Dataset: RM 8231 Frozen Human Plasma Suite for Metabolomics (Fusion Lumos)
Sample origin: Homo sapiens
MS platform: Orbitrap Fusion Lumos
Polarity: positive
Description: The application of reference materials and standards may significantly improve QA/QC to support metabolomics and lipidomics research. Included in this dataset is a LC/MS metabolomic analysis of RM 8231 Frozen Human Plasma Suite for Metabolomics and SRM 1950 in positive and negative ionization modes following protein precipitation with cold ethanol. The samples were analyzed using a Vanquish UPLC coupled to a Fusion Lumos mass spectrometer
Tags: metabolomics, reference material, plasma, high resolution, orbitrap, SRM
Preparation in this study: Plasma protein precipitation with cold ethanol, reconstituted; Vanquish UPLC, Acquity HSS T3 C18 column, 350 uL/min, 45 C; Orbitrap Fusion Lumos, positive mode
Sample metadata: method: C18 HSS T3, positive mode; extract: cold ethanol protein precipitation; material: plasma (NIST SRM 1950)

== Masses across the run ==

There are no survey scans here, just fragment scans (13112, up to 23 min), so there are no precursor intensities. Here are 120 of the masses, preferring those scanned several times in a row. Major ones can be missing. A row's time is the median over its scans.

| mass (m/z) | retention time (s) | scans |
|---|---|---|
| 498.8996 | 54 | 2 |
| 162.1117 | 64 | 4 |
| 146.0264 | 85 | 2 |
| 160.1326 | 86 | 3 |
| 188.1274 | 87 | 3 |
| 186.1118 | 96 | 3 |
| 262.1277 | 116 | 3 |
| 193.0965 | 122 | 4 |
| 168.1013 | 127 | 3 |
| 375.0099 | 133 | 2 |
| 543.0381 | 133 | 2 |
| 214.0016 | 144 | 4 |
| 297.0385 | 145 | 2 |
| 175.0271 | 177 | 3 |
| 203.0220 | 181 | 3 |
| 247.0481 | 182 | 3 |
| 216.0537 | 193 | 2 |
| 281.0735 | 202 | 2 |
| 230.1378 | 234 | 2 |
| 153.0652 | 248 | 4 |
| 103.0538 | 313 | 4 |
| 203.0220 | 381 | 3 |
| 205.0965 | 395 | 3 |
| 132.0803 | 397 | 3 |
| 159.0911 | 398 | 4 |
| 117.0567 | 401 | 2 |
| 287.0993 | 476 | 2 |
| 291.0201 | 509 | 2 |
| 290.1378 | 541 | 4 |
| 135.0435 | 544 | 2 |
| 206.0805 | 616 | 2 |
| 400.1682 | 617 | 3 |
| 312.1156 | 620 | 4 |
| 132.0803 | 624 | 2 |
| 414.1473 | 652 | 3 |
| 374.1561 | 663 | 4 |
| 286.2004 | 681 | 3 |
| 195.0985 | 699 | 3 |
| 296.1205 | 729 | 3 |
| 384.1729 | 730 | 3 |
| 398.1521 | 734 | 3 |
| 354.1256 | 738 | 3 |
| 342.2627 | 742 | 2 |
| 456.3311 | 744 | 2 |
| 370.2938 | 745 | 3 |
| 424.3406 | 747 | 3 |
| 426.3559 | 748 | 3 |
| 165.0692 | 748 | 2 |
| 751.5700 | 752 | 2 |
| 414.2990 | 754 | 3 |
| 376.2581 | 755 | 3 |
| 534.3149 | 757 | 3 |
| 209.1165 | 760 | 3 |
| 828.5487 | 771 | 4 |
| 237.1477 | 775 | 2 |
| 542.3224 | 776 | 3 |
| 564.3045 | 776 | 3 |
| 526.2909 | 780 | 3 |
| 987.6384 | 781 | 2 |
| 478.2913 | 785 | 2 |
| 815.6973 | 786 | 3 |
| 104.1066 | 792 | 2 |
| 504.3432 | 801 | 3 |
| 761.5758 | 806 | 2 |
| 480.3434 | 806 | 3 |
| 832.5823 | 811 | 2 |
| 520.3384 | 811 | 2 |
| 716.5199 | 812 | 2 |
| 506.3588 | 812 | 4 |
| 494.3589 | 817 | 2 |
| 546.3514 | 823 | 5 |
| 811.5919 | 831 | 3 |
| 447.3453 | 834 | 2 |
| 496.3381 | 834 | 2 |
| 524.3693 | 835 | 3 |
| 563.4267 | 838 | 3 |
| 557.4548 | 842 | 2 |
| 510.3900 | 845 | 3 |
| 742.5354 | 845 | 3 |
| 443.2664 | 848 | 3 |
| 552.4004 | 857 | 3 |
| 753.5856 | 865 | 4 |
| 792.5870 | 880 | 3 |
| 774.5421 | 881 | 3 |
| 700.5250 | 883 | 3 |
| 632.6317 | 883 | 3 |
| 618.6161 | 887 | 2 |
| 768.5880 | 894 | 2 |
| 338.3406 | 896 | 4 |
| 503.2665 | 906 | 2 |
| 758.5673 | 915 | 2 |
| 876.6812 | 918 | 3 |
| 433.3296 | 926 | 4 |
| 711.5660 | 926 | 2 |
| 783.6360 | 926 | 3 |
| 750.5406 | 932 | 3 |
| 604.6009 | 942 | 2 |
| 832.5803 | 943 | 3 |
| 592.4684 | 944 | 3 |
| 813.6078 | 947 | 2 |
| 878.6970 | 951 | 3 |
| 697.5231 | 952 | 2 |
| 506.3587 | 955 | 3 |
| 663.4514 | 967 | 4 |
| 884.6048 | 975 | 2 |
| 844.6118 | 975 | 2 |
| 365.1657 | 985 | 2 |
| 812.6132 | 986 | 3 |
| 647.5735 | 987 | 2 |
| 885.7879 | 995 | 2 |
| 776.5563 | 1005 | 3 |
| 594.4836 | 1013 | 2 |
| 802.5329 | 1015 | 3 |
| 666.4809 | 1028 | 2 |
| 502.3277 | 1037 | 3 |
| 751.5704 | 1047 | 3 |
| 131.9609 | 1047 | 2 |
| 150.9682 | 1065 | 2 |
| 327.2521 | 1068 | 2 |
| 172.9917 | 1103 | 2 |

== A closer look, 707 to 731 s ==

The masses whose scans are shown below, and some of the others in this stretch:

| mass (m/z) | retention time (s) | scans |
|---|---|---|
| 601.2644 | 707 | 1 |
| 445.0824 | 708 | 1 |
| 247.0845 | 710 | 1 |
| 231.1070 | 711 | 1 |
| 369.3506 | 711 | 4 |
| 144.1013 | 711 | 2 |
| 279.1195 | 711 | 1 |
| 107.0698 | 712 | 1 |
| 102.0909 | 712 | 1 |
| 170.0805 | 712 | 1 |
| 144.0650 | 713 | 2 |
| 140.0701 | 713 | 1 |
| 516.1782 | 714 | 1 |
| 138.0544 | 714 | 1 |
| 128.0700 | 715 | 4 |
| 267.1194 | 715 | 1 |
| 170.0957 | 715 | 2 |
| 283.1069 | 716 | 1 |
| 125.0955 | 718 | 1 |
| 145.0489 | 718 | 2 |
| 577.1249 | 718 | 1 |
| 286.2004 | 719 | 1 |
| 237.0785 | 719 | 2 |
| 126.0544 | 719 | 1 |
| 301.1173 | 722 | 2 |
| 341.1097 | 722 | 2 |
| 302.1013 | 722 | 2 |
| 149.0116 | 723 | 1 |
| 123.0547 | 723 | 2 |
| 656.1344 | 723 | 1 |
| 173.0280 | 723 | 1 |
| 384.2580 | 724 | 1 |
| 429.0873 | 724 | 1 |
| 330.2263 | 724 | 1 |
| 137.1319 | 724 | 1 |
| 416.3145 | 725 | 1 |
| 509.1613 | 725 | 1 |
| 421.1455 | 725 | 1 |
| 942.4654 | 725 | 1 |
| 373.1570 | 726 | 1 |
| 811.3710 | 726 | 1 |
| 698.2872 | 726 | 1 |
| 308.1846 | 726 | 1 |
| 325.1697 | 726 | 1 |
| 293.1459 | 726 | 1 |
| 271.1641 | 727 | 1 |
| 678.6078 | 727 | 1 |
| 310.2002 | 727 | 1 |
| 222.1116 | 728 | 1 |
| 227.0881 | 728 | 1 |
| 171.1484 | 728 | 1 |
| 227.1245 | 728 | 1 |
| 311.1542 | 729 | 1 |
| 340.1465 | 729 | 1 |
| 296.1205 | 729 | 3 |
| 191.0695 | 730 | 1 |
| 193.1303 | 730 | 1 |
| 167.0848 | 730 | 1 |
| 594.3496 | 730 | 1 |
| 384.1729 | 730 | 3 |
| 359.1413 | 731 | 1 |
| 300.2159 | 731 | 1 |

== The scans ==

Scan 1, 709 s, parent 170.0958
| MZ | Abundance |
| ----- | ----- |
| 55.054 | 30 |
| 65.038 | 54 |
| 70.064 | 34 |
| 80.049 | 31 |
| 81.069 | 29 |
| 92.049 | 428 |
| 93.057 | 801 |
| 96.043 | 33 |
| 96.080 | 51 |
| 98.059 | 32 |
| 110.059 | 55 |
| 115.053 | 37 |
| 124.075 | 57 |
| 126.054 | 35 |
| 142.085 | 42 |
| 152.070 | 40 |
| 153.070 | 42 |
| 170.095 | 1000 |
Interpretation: Ion formula C12H12N+; adduct and structure open. Class: Benzene and substituted derivatives.
Assigned peaks: m/z 65.038 C5H5+; m/z 70.064 C4H8N+; m/z 92.049 C6H6N+ (loss of C6H6); m/z 93.057 C6H7N+•; m/z 115.053 C9H7+ (loss of C3H5N); m/z 153.070 C12H9+ (loss of NH3); m/z 170.095 C12H12N+ precursor

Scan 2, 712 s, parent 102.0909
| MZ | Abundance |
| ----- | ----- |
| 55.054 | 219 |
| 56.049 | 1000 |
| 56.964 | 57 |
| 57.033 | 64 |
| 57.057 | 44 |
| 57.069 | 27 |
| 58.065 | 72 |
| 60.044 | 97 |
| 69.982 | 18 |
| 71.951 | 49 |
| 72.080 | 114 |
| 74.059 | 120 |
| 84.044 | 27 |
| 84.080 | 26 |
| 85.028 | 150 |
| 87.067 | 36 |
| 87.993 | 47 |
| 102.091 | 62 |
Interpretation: Ion formula C5H12NO+; adduct and structure open.
Assigned peaks: m/z 55.054 C4H7+ (loss of CH5NO); m/z 56.049 C3H6N+ (loss of C2H6O); m/z 57.033 C3H5O+ (loss of C2H7N); m/z 58.065 C3H8N+ (loss of C2H4O); m/z 60.044 C2H6NO+ (loss of C3H6); m/z 72.080 C4H10N+ (loss of CH2O); m/z 74.059 C3H8NO+ (loss of C2H4); m/z 102.091 C5H12NO+ precursor

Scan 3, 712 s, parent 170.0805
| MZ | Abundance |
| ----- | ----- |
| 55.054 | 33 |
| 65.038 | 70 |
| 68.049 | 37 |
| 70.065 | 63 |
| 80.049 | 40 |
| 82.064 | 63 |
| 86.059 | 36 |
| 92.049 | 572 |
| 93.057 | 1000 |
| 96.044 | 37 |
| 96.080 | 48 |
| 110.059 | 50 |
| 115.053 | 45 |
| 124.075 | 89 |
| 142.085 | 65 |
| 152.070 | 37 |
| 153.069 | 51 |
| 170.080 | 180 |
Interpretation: Ion C8H12NO3+, likely [M+H]+ of C8H11NO3; structure open.
Structure candidates for C8H11NO3 [M+H]+, most likely first: pyridoxine, Cc1ncc(CO)c(CO)c1O (12%); 2-hydroxy-1-[1-(2-hydroxyethyl)pyrrol-2-yl]ethanone, O=C(CO)c1cccn1CCO (6%); 7-(hydroxymethyl)-2,3-dihydro-1H-pyrrolizine-1,2-diol, OCc1ccn2c1C(O)C(O)C2 (4%); something else (78%)
Assigned peaks: m/z 65.038 C5H5+; m/z 70.065 C4H8N+; m/z 82.064 C5H8N+ (loss of C3H4O3); m/z 92.049 C6H6N+ (loss of C2H6O3); m/z 93.057 C6H7N+•; m/z 96.080 C6H10N+ (loss of C2H2O3); m/z 110.059 C6H8NO+ (loss of C2H4O2); m/z 124.075 C7H10NO+ (loss of CH2O2); m/z 142.085 C7H12NO2+ (loss of CO); m/z 170.080 C8H12NO3+ precursor

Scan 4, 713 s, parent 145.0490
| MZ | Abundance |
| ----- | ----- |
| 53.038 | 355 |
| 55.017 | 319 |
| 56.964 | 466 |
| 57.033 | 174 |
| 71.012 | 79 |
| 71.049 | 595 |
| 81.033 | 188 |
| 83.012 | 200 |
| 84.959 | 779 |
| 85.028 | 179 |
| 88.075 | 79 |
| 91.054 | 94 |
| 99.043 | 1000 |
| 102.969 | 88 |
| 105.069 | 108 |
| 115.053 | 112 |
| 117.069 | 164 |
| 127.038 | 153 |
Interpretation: Ion formula C6H9O4+; adduct and structure open.
Assigned peaks: m/z 53.038 C4H5+ (loss of C2H4O4); m/z 55.017 C3H3O+ (loss of C3H6O3); m/z 57.033 C3H5O+ (loss of C3H4O3); m/z 71.012 C3H3O2+ (loss of C3H6O2); m/z 71.049 C4H7O+ (loss of C2H2O3); m/z 81.033 C5H5O+ (loss of CH2O2 + H2O); m/z 83.012 C4H3O2+ (loss of C2H6O2); m/z 85.028 C4H5O2+ (loss of C2H4O2); m/z 99.043 C5H7O2+ (loss of CH2O2); m/z 127.038 C6H7O3+ (loss of H2O)

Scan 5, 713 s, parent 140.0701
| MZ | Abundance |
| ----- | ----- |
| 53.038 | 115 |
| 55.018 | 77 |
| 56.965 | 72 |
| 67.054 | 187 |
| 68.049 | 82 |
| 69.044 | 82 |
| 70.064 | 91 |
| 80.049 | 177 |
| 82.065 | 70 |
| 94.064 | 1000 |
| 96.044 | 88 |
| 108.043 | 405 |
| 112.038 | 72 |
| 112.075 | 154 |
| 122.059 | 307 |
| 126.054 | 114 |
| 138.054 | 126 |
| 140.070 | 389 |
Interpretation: Ion formula C7H10NO2+; adduct and structure open.
Assigned peaks: m/z 53.038 C4H5+ (loss of C3H5NO2); m/z 55.018 C3H3O+ (loss of C4H7NO); m/z 67.054 C5H7+ (loss of C2H3NO2); m/z 68.049 C4H6N+ (loss of C3H4O2); m/z 70.064 C4H8N+ (loss of C3H2O2); m/z 80.049 C5H6N+ (loss of C2H4O2); m/z 82.065 C5H8N+ (loss of C2H2O2); m/z 94.064 C6H8N+ (loss of CH2O2); m/z 96.044 C5H6NO+ (loss of C2H4O); m/z 108.043 C6H6NO+ (loss of CH4O); m/z 112.038 C5H6NO2+ (loss of C2H4); m/z 112.075 C6H10NO+ (loss of CO); m/z 122.059 C7H8NO+ (loss of H2O); m/z 126.054 C6H8NO2+ (loss of CH2); m/z 140.070 C7H10NO2+ precursor

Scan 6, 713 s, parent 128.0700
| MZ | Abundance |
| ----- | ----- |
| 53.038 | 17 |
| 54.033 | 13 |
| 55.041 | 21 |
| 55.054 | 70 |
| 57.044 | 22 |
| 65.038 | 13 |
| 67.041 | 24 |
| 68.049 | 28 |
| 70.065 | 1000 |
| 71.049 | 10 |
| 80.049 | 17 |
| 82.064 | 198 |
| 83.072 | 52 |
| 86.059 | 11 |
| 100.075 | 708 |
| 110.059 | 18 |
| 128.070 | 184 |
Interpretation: Ion formula C6H10NO2+; adduct and structure open.
Assigned peaks: m/z 55.054 C4H7+ (loss of C2H3NO2); m/z 70.065 C4H8N+ (loss of C2H2O2); m/z 82.064 C5H8N+ (loss of CH2O2); m/z 100.075 C5H10NO+ (loss of CO); m/z 128.070 C6H10NO2+ precursor

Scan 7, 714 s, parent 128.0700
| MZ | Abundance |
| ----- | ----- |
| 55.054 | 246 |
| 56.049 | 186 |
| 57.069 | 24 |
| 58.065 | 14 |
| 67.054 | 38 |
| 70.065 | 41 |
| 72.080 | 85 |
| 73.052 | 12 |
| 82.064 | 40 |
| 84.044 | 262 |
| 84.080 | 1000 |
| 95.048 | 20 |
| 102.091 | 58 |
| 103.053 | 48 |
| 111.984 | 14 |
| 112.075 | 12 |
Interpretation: Ion formula C6H10NO2+; adduct and structure open.
Assigned peaks: m/z 55.054 C4H7+ (loss of C2H3NO2); m/z 56.049 C3H6N+ (loss of C3H4O2); m/z 70.065 C4H8N+ (loss of C2H2O2); m/z 72.080 C4H10N+ (loss of C2O2); m/z 82.064 C5H8N+ (loss of CH2O2); m/z 84.044 C4H6NO+ (loss of C2H4O); m/z 84.080 C5H10N+ (loss of CO2)

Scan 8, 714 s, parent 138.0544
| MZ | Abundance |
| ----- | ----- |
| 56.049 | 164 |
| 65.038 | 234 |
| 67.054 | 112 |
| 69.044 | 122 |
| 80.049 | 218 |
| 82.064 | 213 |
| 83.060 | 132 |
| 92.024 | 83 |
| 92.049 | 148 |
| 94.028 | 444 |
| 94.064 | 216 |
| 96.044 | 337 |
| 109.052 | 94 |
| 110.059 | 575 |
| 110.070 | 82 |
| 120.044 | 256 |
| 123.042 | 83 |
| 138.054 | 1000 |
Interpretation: Ion formula C7H8NO2+; adduct and structure open.
Assigned peaks: m/z 56.049 C3H6N+ (loss of C4H2O2); m/z 65.038 C5H5+ (loss of C2H3NO2); m/z 67.054 C5H7+ (loss of C2HNO2); m/z 80.049 C5H6N+ (loss of C2H2O2); m/z 82.064 C5H8N+ (loss of C2O2); m/z 92.024 C6H4O+•; m/z 92.049 C6H6N+ (loss of CH2O2); m/z 94.028 C5H4NO+ (loss of C2H4O); m/z 94.064 C6H8N+ (loss of CO2); m/z 96.044 C5H6NO+ (loss of C2H2O); m/z 109.052 C6H7NO+•; m/z 110.059 C6H8NO+ (loss of CO); m/z 120.044 C7H6NO+ (loss of H2O); m/z 138.054 C7H8NO2+ precursor

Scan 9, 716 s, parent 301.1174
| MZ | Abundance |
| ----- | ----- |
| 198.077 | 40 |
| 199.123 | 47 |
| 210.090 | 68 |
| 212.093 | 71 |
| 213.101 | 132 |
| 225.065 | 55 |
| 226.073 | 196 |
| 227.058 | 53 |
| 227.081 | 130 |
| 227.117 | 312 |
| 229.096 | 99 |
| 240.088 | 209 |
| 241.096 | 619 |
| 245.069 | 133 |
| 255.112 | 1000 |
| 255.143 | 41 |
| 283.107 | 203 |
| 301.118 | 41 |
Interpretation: Ion C16H17N2O4+, likely [M+H]+ of C16H16N2O4; structure open.
Assigned peaks: m/z 210.090 C14H12NO+ (loss of C2H5NO3); m/z 213.101 C13H13N2O+ (loss of C3H4O3); m/z 225.065 C13H9N2O2+ (loss of C3H8O2); m/z 226.073 C13H10N2O2+•; m/z 227.081 C13H11N2O2+ (loss of C3H6O2); m/z 227.117 C14H15N2O+ (loss of C2H2O3); m/z 229.096 C13H13N2O2+ (loss of C3H4O2); m/z 240.088 C14H12N2O2+•; m/z 241.096 C14H13N2O2+ (loss of C2H4O2); m/z 255.112 C15H15N2O2+ (loss of CH2O2); m/z 283.107 C16H15N2O3+ (loss of H2O); m/z 301.118 C16H17N2O4+ precursor

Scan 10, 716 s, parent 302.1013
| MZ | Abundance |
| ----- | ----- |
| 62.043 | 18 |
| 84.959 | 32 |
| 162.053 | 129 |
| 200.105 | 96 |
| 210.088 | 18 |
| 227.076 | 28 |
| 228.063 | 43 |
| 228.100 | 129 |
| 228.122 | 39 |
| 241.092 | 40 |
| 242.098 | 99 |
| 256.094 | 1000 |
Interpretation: Ion C16H16NO5+, likely [M+H]+ of C16H15NO5; structure open.
Assigned peaks: m/z 162.053 C9H8NO2+; m/z 200.105 C13H14NO+; m/z 228.063 C13H10NO3+ (loss of C3H6O2); m/z 228.100 C14H14NO2+ (loss of C2H2O3); m/z 256.094 C15H14NO3+ (loss of CH2O2)

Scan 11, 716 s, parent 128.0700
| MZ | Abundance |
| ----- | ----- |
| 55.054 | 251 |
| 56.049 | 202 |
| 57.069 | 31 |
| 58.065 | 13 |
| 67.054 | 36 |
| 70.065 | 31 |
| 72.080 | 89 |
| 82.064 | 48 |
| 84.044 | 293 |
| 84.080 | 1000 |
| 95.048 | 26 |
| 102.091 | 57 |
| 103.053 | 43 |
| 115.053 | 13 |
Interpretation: Ion formula C6H10NO2+; adduct and structure open.
Assigned peaks: m/z 55.054 C4H7+ (loss of C2H3NO2); m/z 56.049 C3H6N+ (loss of C3H4O2); m/z 72.080 C4H10N+ (loss of C2O2); m/z 82.064 C5H8N+ (loss of CH2O2); m/z 84.044 C4H6NO+ (loss of C2H4O); m/z 84.080 C5H10N+ (loss of CO2)

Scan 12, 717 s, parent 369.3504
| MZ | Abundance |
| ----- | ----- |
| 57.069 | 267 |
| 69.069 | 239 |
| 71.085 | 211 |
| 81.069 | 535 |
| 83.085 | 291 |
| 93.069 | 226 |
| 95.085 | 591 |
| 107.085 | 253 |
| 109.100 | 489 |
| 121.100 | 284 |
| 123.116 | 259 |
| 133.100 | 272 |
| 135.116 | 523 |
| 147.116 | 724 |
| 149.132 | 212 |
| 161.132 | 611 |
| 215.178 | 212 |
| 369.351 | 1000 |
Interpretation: Ion formula C27H45+; adduct and structure open.
Assigned peaks: m/z 57.069 C4H9+; m/z 69.069 C5H9+; m/z 71.085 C5H11+; m/z 81.069 C6H9+; m/z 83.085 C6H11+; m/z 93.069 C7H9+; m/z 95.085 C7H11+; m/z 107.085 C8H11+; m/z 109.100 C8H13+; m/z 121.100 C9H13+; m/z 123.116 C9H15+; m/z 133.100 C10H13+; m/z 135.116 C10H15+; m/z 147.116 C11H15+; m/z 149.132 C11H17+; m/z 161.132 C12H17+; m/z 215.178 C16H23+; m/z 369.351 C27H45+ precursor

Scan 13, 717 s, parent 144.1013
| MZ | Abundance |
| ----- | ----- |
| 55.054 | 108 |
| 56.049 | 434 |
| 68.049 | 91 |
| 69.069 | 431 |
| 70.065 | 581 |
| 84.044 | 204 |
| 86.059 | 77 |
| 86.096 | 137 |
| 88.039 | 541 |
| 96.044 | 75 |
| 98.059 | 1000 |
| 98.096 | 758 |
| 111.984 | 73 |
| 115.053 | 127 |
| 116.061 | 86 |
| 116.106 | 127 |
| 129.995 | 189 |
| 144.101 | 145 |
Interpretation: Ion formula C7H14NO2+; adduct and structure open.
Assigned peaks: m/z 55.054 C4H7+ (loss of C3H7NO2); m/z 56.049 C3H6N+ (loss of C4H8O2); m/z 68.049 C4H6N+ (loss of C3H8O2); m/z 69.069 C5H9+ (loss of C2H5NO2); m/z 70.065 C4H8N+ (loss of C3H6O2); m/z 84.044 C4H6NO+ (loss of C3H8O); m/z 86.059 C4H8NO+ (loss of C3H6O); m/z 86.096 C5H12N+ (loss of C2H2O2); m/z 88.039 C3H6NO2+ (loss of C4H8); m/z 96.044 C5H6NO+; m/z 98.059 C5H8NO+ (loss of C2H6O); m/z 98.096 C6H12N+ (loss of CH2O2); m/z 116.106 C6H14NO+ (loss of CO); m/z 144.101 C7H14NO2+ precursor

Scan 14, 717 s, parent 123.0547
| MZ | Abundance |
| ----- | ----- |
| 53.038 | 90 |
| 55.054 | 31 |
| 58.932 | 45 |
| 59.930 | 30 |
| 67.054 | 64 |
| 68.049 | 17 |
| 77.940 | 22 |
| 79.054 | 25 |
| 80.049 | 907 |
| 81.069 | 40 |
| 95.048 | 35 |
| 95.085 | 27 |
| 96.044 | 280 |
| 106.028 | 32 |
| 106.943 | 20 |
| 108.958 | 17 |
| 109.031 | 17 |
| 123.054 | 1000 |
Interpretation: C6H6N2O, seen as [M+H]+. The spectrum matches Nicotinamide, NC(=O)c1cccnc1 (MSI level 2).
Assigned peaks: m/z 53.038 C4H5+ (loss of C2H2N2O); m/z 68.049 C4H6N+ (loss of C2HNO); m/z 80.049 C5H6N+ (loss of HNCO); m/z 96.044 C5H6NO+ (loss of HCN); m/z 106.028 C6H4NO+ (loss of NH3); m/z 123.054 C6H7N2O+ precursor

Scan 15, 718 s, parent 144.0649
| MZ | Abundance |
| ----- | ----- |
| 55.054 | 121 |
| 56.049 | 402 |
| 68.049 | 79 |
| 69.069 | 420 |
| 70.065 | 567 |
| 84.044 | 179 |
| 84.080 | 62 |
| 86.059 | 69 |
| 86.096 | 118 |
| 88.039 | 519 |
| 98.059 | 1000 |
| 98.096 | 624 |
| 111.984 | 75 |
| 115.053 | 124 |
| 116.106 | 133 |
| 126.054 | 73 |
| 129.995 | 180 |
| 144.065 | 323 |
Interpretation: Ion formula C6H10NO3+; adduct and structure open.
Assigned peaks: m/z 55.054 C4H7+ (loss of C2H3NO3); m/z 56.049 C3H6N+ (loss of C3H4O3); m/z 68.049 C4H6N+ (loss of C2H4O3); m/z 69.069 C5H9+ (loss of CHNO3); m/z 70.065 C4H8N+ (loss of C2H2O3); m/z 84.044 C4H6NO+ (loss of C2H4O2); m/z 86.059 C4H8NO+ (loss of C2H2O2); m/z 88.039 C3H6NO2+ (loss of C3H4O); m/z 98.059 C5H8NO+ (loss of CH2O2); m/z 126.054 C6H8NO2+ (loss of H2O); m/z 144.065 C6H10NO3+ precursor

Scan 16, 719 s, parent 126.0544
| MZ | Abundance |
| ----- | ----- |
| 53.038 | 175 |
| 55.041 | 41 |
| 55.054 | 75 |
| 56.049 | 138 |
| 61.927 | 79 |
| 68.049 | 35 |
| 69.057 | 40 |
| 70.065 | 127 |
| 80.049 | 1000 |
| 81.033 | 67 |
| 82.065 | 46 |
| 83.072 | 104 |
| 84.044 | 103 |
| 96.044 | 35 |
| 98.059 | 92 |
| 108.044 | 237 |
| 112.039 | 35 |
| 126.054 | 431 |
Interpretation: Ion C6H8NO2+, likely [M+H]+ of C6H7NO2; structure open.
Structure candidates for C6H7NO2 [M+H]+, most likely first: 4-Aminocatechol, Nc1ccc(O)c(O)c1 (12%); 4-iminocyclohexa-1,5-diene-1,3-diol, N=C1C=CC(O)=CC1O (4%); 3-aminobenzene-1,2-diol, Nc1cccc(O)c1O (3%); something else (81%)
Assigned peaks: m/z 53.038 C4H5+ (loss of C2H3NO2); m/z 55.054 C4H7+ (loss of C2HNO2); m/z 56.049 C3H6N+ (loss of C3H2O2); m/z 70.065 C4H8N+ (loss of C2O2); m/z 80.049 C5H6N+ (loss of CH2O2); m/z 81.033 C5H5O+ (loss of CH3NO); m/z 82.065 C5H8N+ (loss of CO2); m/z 84.044 C4H6NO+ (loss of C2H2O); m/z 98.059 C5H8NO+ (loss of CO); m/z 108.044 C6H6NO+ (loss of H2O); m/z 126.054 C6H8NO2+ precursor

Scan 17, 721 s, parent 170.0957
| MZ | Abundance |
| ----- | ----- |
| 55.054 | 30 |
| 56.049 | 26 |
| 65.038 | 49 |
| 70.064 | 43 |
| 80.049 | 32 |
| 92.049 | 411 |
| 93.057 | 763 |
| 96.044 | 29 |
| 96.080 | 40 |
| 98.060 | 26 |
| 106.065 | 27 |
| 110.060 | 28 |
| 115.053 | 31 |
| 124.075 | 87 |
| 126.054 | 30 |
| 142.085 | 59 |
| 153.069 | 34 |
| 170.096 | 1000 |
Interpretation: Ion formula C12H12N+; adduct and structure open. Class: Benzene and substituted derivatives.
Assigned peaks: m/z 65.038 C5H5+; m/z 70.064 C4H8N+; m/z 80.049 C5H6N+ (loss of C7H6); m/z 92.049 C6H6N+ (loss of C6H6); m/z 93.057 C6H7N+•; m/z 115.053 C9H7+ (loss of C3H5N); m/z 153.069 C12H9+ (loss of NH3); m/z 170.096 C12H12N+ precursor

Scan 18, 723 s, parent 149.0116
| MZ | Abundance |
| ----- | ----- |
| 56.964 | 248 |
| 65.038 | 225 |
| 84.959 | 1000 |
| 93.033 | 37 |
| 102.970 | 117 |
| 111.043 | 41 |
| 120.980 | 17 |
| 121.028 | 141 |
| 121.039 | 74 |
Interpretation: Likely calcium adduct ion: CaC3H9O4+. A better scan would help confirm this.

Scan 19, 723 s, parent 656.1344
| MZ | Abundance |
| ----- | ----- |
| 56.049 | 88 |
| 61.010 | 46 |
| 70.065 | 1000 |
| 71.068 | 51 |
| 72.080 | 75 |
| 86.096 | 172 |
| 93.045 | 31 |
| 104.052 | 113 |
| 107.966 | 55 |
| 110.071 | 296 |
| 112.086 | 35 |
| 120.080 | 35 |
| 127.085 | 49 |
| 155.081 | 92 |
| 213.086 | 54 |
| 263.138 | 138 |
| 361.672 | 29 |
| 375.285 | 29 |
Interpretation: Small ions: 155.081 C7H11N2O2+, 110.071 C5H8N3+, 86.096 C5H12N+, 72.080 C4H10N+, 70.065 C4H8N+, 56.049 C3H6N+. Commonly read as 110.071 (histidine immonium), 86.096 (leucine or isoleucine immonium), 70.065 (proline immonium), though other structures fit.

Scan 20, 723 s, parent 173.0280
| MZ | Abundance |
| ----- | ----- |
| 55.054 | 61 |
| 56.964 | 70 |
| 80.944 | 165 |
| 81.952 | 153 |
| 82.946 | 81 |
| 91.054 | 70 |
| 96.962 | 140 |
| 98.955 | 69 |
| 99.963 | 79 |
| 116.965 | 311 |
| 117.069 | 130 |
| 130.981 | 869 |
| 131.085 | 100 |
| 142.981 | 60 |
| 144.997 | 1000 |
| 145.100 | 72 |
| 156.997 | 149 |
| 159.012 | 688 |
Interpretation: Reads as inorganic or metal-containing ion. A better scan would help confirm this.

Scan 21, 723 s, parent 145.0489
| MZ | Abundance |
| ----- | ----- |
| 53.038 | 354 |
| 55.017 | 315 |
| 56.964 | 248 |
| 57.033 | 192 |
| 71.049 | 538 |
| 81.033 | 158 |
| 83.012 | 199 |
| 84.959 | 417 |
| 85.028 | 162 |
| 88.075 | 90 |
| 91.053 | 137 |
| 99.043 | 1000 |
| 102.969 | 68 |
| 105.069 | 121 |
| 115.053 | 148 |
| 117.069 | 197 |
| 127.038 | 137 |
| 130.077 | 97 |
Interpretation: Ion formula C6H9O4+; adduct and structure open.
Assigned peaks: m/z 53.038 C4H5+ (loss of C2H4O4); m/z 55.017 C3H3O+ (loss of C3H6O3); m/z 57.033 C3H5O+ (loss of C3H4O3); m/z 71.049 C4H7O+ (loss of C2H2O3); m/z 81.033 C5H5O+ (loss of CH2O2 + H2O); m/z 83.012 C4H3O2+ (loss of C2H6O2); m/z 85.028 C4H5O2+ (loss of C2H4O2); m/z 99.043 C5H7O2+ (loss of CH2O2); m/z 127.038 C6H7O3+ (loss of H2O)

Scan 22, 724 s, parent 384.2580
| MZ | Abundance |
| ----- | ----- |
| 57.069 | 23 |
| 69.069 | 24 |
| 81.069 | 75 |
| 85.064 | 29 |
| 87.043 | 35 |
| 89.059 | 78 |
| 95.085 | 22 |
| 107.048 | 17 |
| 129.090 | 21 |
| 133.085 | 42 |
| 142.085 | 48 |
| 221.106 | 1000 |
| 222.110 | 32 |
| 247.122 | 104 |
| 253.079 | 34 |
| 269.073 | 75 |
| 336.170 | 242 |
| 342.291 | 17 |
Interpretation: Ion formula C17H38NO8+; adduct and structure open. A better scan would help confirm this. Much of the strong signal is not assigned to this ion.

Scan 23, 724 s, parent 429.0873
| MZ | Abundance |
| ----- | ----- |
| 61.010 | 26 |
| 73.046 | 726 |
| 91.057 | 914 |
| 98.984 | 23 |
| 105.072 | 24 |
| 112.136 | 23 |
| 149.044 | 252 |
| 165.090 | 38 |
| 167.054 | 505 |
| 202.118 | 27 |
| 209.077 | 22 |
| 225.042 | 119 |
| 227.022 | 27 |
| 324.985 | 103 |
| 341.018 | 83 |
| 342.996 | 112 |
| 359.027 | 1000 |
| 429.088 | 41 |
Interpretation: Reads as siloxane background ion.

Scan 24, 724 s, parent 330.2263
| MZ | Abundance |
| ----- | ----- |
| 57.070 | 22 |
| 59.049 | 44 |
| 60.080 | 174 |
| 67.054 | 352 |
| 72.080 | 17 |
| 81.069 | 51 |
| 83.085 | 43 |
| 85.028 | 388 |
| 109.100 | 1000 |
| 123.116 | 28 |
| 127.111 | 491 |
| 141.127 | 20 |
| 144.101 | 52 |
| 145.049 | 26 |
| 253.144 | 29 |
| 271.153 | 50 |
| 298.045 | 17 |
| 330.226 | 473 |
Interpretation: Ion C17H32NO5+, likely [M+H]+ of C17H31NO5; structure open.
Assigned peaks: m/z 59.049 C3H7O+; m/z 60.080 C3H10N+; m/z 67.054 C5H7+; m/z 81.069 C6H9+; m/z 83.085 C6H11+; m/z 85.028 C4H5O2+; m/z 109.100 C8H13+; m/z 127.111 C8H15O+; m/z 144.101 C7H14NO2+; m/z 271.153 C14H23O5+ (loss of C3H9N); m/z 330.226 C17H32NO5+ precursor

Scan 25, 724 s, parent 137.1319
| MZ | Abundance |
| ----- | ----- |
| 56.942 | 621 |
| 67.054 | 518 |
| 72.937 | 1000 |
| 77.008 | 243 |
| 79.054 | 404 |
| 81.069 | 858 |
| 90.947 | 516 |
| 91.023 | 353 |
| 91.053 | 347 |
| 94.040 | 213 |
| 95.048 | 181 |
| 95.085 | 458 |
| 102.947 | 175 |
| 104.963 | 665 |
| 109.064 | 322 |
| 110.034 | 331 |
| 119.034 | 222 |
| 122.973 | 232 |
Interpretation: Best ion formula, uncertain: C10H17+. Much of the strong signal is not assigned to this ion.

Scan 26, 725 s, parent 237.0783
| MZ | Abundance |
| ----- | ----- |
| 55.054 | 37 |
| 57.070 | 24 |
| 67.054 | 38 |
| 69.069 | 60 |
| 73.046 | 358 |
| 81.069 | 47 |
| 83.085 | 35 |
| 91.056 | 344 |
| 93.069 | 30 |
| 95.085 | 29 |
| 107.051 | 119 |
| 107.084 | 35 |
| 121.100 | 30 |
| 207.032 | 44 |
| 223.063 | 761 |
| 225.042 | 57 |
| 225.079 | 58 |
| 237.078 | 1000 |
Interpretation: Reads as siloxane background ion.

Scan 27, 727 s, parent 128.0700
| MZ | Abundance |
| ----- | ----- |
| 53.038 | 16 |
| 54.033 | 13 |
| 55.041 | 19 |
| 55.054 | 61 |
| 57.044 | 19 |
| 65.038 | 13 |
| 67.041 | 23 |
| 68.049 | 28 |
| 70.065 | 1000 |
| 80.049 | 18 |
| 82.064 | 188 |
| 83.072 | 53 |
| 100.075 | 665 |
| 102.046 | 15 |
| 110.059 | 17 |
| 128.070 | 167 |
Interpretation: Ion formula C6H10NO2+; adduct and structure open.
Structure candidates for C6H9NO2 [M+H]+, most likely first: 5,6,7,7a-tetrahydro-3H-pyrrolo[1,2-c][1,3]oxazol-1-one, O=C1OCN2CCCC12 (21%); something else (79%)
Assigned peaks: m/z 55.054 C4H7+ (loss of C2H3NO2); m/z 70.065 C4H8N+ (loss of C2H2O2); m/z 82.064 C5H8N+ (loss of CH2O2); m/z 100.075 C5H10NO+ (loss of CO); m/z 128.070 C6H10NO2+ precursor

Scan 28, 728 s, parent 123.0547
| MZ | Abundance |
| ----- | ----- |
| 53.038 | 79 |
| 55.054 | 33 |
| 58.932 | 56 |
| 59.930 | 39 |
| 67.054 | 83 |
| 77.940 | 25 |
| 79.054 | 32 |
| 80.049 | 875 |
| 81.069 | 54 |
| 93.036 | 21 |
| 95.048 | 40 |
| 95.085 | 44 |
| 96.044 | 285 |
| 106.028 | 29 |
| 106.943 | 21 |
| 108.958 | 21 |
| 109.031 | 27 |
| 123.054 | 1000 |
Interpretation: C6H6N2O, [M+H]+: Nicotinamide or an isomer (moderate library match). NC(=O)c1cccnc1 The spectrum does not separate it from Isonicotinamide (NC(=O)c1ccncc1).
Assigned peaks: m/z 53.038 C4H5+ (loss of C2H2N2O); m/z 80.049 C5H6N+ (loss of HNCO); m/z 96.044 C5H6NO+ (loss of HCN); m/z 106.028 C6H4NO+ (loss of NH3); m/z 123.054 C6H7N2O+ precursor

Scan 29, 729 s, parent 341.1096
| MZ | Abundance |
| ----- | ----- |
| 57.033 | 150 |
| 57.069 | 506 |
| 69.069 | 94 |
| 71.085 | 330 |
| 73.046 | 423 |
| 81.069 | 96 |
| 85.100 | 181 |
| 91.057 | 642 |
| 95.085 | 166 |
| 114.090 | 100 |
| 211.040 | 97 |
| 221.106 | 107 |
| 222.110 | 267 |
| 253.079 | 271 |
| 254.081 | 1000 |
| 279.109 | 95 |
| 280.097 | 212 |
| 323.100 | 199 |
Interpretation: Ion formula C16H18N2NaO5+; adduct and structure open. Another ion of the same compound would help confirm this.

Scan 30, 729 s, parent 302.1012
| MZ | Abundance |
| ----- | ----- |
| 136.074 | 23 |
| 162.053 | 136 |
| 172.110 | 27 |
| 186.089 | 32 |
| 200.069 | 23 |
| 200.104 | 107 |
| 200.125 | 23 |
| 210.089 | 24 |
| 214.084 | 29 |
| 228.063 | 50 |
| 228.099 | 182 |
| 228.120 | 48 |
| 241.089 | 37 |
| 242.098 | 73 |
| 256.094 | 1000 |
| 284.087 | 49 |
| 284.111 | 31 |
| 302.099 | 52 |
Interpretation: Ion formula C16H16NO5+; adduct and structure open. A better scan would help confirm this.

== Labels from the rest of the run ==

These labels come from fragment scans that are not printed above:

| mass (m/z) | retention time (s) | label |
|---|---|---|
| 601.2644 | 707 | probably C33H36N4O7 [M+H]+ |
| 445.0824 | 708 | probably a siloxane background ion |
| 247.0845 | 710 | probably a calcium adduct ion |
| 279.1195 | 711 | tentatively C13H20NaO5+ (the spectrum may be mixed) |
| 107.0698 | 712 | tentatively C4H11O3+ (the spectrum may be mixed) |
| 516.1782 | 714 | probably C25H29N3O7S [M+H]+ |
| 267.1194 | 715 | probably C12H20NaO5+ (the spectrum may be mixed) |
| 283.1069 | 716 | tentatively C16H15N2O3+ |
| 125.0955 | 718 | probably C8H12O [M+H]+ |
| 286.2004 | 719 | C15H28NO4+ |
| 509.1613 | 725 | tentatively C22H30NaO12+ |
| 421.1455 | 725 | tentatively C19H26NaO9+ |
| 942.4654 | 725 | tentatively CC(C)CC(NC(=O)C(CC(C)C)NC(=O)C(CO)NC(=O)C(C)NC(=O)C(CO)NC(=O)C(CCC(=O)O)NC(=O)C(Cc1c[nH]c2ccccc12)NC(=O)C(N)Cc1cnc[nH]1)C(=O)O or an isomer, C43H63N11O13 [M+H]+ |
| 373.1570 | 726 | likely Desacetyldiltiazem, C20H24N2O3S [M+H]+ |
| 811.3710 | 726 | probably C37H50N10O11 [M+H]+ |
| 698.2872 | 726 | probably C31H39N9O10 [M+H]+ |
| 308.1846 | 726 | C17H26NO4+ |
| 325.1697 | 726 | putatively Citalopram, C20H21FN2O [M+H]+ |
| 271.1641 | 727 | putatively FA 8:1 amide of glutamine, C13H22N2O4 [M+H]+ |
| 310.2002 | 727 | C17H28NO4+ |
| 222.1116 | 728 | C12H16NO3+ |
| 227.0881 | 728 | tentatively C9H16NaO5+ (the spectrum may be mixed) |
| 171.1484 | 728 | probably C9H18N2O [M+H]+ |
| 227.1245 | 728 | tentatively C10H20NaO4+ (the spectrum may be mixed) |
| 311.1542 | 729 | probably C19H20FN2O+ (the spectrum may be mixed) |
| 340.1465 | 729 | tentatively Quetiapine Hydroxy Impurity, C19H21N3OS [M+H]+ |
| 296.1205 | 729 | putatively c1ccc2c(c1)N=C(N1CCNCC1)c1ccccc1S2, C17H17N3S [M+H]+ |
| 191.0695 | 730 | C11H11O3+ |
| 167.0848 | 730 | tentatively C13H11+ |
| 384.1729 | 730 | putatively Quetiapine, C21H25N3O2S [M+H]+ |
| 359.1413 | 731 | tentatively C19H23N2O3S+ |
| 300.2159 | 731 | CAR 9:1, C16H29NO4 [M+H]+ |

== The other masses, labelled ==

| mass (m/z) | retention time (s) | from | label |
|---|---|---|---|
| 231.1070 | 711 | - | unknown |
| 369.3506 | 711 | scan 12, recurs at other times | C27H45+ (perhaps background, or a peak's tail) |
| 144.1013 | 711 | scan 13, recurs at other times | C7H14NO2+ (perhaps background, or a peak's tail) |
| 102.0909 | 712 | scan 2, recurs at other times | C5H12NO+ (perhaps background, or a peak's tail) |
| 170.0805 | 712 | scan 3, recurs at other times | probably C8H11NO3 [M+H]+ (perhaps background, or a peak's tail) |
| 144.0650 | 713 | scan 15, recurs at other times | C6H10NO3+ (perhaps background, or a peak's tail) |
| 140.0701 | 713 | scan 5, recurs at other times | C7H10NO2+ (perhaps background, or a peak's tail) |
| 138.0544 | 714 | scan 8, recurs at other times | C7H8NO2+ (perhaps background, or a peak's tail) |
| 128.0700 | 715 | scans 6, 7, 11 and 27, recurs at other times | C6H10NO2+ (perhaps background, or a peak's tail) |
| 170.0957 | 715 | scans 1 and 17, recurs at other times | C12H12N+ (perhaps background, or a peak's tail) |
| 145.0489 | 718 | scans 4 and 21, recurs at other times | C6H9O4+ (perhaps background, or a peak's tail) |
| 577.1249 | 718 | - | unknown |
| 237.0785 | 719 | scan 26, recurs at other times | probably a siloxane background ion (perhaps background, or a peak's tail) |
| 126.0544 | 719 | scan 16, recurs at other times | probably C6H7NO2 [M+H]+ (perhaps background, or a peak's tail) |
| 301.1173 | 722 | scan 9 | probably C16H16N2O4 [M+H]+ |
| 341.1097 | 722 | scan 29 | probably C16H18N2NaO5+ |
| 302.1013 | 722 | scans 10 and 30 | probably C16H15NO5 [M+H]+ |
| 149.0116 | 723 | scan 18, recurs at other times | probably a calcium adduct ion (perhaps background, or a peak's tail) |
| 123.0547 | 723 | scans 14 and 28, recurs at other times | putatively Nicotinamide, C6H6N2O [M+H]+ (perhaps background, or a peak's tail) |
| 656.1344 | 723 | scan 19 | unknown |
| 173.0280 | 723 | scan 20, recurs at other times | probably an inorganic or metal-containing ion (perhaps background, or a peak's tail) |
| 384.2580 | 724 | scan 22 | probably C17H38NO8+ (the spectrum may be mixed) |
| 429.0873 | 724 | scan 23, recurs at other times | probably a siloxane background ion (perhaps background, or a peak's tail) |
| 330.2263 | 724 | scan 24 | probably C17H31NO5 [M+H]+ |
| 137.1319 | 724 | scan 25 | tentatively C10H17+ (the spectrum may be mixed) |
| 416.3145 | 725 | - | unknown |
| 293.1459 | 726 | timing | probably [M+Na]+ of the molecule that gives 271.1641 (putatively FA 8:1 amide of glutamine) |
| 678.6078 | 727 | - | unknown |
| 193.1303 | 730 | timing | probably [M+Na]+ of the molecule that gives 171.1484 (C9H18N2O) |
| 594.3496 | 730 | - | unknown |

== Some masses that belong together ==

- At 727 s, 2 masses probably come from one molecule, putatively FA 8:1 amide of glutamine (C13H22N2O4): 271.1641 [M+H]+ and 293.1459 [M+Na]+.
- At 728 s, 2 masses probably come from one molecule, C9H18N2O: 171.1484 [M+H]+ and 193.1303 [M+Na]+.